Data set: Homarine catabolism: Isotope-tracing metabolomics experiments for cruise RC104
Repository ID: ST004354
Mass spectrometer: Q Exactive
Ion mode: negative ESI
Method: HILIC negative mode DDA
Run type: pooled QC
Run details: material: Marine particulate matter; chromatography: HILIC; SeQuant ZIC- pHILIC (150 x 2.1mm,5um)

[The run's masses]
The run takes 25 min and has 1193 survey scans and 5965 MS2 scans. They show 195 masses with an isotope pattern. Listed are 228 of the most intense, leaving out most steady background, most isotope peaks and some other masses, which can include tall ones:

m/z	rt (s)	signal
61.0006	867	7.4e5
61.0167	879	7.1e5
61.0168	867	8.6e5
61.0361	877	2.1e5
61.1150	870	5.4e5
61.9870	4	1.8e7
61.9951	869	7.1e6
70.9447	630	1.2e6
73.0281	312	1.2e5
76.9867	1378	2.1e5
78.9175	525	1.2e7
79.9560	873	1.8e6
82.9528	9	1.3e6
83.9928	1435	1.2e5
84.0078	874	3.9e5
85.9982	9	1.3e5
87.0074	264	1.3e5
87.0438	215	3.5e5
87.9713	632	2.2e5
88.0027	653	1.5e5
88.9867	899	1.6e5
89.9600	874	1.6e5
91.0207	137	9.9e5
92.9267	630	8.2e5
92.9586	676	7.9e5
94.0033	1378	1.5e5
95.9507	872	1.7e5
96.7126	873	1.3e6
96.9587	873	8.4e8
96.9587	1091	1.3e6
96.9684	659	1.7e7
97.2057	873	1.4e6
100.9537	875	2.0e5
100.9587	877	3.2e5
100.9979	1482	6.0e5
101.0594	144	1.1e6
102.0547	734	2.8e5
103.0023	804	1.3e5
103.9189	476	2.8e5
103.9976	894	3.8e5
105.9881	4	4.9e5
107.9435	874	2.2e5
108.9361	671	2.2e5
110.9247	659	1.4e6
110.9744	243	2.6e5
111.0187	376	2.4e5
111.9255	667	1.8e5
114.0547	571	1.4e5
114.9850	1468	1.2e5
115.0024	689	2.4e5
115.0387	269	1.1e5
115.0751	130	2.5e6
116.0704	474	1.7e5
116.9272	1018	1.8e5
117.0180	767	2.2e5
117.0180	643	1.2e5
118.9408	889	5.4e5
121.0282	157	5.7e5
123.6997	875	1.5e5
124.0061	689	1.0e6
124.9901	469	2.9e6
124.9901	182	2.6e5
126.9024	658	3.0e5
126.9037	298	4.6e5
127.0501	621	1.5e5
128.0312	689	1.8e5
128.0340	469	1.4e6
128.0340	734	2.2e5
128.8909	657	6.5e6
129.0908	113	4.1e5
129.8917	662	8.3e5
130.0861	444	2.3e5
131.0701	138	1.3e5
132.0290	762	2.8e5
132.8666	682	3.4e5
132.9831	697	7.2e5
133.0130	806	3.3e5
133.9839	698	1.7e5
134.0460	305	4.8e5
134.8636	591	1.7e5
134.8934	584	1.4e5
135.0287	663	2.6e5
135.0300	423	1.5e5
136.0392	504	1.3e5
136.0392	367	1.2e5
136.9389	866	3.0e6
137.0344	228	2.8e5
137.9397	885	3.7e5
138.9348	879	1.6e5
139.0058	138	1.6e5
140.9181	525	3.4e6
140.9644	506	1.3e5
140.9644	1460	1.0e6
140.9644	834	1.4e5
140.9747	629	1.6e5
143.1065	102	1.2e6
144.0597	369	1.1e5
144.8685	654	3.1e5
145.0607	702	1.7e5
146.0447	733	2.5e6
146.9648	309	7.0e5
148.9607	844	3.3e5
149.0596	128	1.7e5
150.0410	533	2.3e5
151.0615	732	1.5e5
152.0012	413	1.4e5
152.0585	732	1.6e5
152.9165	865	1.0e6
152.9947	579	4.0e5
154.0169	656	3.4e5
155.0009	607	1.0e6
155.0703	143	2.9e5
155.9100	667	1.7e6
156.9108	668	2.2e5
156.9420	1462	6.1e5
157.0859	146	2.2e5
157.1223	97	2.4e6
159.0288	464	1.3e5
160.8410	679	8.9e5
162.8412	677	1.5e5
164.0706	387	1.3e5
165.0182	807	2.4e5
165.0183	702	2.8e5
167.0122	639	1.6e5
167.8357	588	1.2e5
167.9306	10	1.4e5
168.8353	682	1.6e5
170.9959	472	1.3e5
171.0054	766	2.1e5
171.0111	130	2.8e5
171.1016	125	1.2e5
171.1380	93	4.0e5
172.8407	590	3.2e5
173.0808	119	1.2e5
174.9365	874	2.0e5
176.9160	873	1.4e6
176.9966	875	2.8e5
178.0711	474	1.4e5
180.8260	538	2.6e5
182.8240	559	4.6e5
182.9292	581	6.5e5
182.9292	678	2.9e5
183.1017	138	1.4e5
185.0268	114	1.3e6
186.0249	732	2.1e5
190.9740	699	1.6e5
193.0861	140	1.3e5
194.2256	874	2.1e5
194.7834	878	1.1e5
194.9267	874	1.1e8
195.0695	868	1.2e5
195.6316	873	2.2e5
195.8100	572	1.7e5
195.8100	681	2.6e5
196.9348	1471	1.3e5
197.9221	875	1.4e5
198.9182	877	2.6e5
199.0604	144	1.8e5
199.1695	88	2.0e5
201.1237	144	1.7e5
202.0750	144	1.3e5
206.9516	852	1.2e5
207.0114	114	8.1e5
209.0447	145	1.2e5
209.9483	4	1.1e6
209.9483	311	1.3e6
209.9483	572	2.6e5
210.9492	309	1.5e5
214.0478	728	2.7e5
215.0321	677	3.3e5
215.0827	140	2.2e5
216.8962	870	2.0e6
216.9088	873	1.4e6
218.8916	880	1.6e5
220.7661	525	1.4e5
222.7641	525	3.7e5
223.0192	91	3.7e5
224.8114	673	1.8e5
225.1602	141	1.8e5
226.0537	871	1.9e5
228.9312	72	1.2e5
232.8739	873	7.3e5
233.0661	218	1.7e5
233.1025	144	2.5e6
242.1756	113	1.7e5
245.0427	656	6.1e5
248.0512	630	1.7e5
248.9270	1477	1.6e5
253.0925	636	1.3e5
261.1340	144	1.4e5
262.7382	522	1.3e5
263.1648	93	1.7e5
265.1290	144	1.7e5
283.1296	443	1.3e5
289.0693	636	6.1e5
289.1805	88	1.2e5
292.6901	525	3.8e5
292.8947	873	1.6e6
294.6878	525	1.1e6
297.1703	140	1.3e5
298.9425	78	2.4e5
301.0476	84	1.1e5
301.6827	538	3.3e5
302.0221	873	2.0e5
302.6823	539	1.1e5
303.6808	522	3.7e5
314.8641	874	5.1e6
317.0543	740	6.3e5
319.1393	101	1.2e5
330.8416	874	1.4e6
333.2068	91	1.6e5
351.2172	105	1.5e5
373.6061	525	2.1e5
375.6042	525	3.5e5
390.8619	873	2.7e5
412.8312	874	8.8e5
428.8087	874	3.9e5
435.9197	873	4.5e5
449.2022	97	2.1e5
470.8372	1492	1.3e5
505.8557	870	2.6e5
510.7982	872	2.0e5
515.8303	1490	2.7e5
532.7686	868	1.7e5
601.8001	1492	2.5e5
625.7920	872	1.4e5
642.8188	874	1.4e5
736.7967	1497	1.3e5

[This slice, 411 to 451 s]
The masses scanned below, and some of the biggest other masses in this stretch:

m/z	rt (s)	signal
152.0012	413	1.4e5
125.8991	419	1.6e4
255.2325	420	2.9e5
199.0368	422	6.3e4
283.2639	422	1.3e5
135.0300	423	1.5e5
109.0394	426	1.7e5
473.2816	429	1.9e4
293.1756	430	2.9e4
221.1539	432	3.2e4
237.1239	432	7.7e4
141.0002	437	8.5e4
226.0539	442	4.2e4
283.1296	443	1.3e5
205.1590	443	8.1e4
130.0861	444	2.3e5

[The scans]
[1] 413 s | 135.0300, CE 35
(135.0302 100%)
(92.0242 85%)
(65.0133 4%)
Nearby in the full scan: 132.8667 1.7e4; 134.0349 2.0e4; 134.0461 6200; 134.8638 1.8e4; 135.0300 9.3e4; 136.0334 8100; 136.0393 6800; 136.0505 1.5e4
Tentative composition C4H7O5-. This ion alone may not settle the call.

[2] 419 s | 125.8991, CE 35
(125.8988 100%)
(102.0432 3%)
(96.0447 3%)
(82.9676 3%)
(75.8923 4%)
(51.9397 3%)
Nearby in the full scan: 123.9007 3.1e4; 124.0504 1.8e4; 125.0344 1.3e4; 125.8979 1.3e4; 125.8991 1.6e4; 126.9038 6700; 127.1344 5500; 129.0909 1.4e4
Likely inorganic or metal-containing ion.

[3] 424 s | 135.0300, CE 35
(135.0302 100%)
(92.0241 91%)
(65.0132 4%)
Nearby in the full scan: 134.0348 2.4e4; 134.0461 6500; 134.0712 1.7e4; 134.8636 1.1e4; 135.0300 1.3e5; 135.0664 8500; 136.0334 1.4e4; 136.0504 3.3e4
Tentative composition C4H7O5-. This ion alone may not settle the call.

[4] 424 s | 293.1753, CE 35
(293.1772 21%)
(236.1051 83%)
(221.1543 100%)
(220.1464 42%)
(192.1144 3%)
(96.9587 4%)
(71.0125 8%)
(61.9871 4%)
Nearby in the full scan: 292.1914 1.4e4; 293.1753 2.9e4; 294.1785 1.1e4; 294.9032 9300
Ion C17H25O4-, likely [M-H]- of C17H26O4; structure open.

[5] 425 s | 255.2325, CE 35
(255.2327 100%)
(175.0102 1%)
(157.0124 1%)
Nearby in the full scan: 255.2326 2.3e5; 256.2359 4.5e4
Tentative composition C16H31O2-.

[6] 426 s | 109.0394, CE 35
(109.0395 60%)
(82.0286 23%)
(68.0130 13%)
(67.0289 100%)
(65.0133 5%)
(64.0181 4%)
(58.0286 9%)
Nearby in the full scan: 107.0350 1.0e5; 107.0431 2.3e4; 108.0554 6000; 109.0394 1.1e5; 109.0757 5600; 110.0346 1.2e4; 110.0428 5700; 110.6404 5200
Neutral losses: HCN to 82.0286, C2H2O to 67.0289.

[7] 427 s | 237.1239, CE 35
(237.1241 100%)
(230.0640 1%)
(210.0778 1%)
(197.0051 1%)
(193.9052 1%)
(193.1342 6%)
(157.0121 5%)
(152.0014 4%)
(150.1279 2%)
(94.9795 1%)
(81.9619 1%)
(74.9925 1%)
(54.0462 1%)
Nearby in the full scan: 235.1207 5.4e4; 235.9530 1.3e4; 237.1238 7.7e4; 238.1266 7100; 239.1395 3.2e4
Tentative composition C12H17N2O3-. A better scan would help confirm this.

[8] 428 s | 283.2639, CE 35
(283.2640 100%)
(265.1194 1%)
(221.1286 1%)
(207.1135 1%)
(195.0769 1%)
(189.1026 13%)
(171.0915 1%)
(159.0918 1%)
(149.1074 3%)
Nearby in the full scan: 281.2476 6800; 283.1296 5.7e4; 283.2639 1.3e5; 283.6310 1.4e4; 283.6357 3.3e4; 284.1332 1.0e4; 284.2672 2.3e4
The ion is C18H35O2-.

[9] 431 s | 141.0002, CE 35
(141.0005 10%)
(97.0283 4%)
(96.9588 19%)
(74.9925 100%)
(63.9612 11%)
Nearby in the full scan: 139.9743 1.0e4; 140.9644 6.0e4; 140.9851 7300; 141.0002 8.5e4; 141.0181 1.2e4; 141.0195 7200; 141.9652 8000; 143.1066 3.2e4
Likely inorganic or metal-containing ion. A better scan would help confirm this. The spectrum may be mixed.

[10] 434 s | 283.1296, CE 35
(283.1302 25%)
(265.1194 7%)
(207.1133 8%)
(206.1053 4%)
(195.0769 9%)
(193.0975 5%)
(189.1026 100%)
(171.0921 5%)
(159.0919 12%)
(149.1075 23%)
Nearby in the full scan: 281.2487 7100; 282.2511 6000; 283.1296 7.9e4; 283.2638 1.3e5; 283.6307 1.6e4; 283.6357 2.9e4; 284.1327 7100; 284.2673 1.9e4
Tentative composition C13H19N2O5-. This ion alone may not settle the call. The spectrum may be mixed.

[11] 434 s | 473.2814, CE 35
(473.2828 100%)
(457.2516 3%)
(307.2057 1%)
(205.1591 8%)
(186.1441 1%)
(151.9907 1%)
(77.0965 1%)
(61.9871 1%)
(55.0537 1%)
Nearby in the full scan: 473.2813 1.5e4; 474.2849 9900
Tentative composition C28H42O4P-. A better scan would help confirm this.

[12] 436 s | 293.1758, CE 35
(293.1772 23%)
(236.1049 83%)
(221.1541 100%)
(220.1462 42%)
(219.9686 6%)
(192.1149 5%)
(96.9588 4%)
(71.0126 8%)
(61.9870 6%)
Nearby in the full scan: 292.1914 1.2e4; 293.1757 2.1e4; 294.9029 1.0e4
The ion is C17H25O4-. A better scan would help confirm this.

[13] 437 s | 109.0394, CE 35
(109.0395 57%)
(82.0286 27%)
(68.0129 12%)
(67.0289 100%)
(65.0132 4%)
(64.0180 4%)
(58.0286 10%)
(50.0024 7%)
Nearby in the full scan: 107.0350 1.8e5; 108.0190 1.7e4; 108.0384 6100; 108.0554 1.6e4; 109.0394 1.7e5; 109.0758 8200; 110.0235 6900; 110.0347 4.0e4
Neutral losses: HCN to 82.0286, C2H2O to 67.0289.

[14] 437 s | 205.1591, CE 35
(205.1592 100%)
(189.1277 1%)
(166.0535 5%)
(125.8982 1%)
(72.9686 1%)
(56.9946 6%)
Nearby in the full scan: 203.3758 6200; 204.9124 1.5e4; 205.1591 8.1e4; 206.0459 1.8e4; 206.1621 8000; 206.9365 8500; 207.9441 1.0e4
Tentative composition C14H21O-. A better scan would help confirm this.

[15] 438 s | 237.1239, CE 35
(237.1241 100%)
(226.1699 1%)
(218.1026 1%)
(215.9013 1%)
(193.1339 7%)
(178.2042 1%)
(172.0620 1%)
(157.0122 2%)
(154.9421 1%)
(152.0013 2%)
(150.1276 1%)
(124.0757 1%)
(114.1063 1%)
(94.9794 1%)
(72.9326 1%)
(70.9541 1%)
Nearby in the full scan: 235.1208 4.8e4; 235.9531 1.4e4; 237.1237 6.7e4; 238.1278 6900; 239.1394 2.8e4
The ion is C12H17N2O3-. A better scan would help confirm this.

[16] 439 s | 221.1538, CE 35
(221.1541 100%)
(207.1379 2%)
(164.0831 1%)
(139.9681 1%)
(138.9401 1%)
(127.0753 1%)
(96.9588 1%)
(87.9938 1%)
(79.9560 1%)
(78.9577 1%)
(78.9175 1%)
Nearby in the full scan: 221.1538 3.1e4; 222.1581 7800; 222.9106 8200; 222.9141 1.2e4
Tentative composition C14H21O2-. Possibly formed in the source.

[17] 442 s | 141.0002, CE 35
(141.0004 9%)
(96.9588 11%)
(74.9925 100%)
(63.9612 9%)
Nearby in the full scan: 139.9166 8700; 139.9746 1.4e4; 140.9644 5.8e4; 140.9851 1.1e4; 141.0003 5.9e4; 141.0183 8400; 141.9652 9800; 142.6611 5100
Likely inorganic or metal-containing ion. A better scan would help confirm this. The spectrum may be mixed.

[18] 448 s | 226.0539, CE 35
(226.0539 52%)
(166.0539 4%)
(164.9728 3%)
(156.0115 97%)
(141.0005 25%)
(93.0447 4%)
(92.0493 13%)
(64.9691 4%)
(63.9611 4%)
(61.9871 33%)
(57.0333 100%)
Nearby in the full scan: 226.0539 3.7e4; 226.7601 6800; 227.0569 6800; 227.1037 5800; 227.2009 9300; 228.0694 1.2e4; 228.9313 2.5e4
Tentative composition C10H12NO3S-.

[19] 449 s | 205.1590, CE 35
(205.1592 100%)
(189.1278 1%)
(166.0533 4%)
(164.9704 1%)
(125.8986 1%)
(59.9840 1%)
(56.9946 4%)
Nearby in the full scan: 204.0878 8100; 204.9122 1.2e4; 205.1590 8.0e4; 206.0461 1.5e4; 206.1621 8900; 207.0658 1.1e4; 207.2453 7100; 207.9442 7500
Tentative composition C14H21O-. A better scan would help confirm this.

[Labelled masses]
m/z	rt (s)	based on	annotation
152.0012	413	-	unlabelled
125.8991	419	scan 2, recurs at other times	probably an inorganic or metal-containing ion (perhaps background, or a peak's tail)
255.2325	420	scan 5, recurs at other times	tentatively C16H31O2- (perhaps background, or a peak's tail)
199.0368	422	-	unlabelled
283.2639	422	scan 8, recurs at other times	probably C18H35O2- (perhaps background, or a peak's tail)
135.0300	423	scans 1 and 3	tentatively C4H7O5-
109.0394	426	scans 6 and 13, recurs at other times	unlabelled (perhaps background, or a peak's tail)
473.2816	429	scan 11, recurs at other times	tentatively C28H42O4P- (perhaps background, or a peak's tail)
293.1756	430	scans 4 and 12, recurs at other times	probably C17H26O4 [M-H]- (perhaps background, or a peak's tail)
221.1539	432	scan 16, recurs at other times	tentatively C14H21O2- (perhaps background, or a peak's tail)
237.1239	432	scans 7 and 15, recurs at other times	tentatively C12H17N2O3- (perhaps background, or a peak's tail)
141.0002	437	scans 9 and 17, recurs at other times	probably an inorganic or metal-containing ion (perhaps background, or a peak's tail)
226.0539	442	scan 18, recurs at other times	tentatively C10H12NO3S- (perhaps background, or a peak's tail)
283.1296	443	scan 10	tentatively C13H19N2O5- (the spectrum may be mixed)
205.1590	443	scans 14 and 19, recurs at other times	tentatively C14H21O- (perhaps background, or a peak's tail)
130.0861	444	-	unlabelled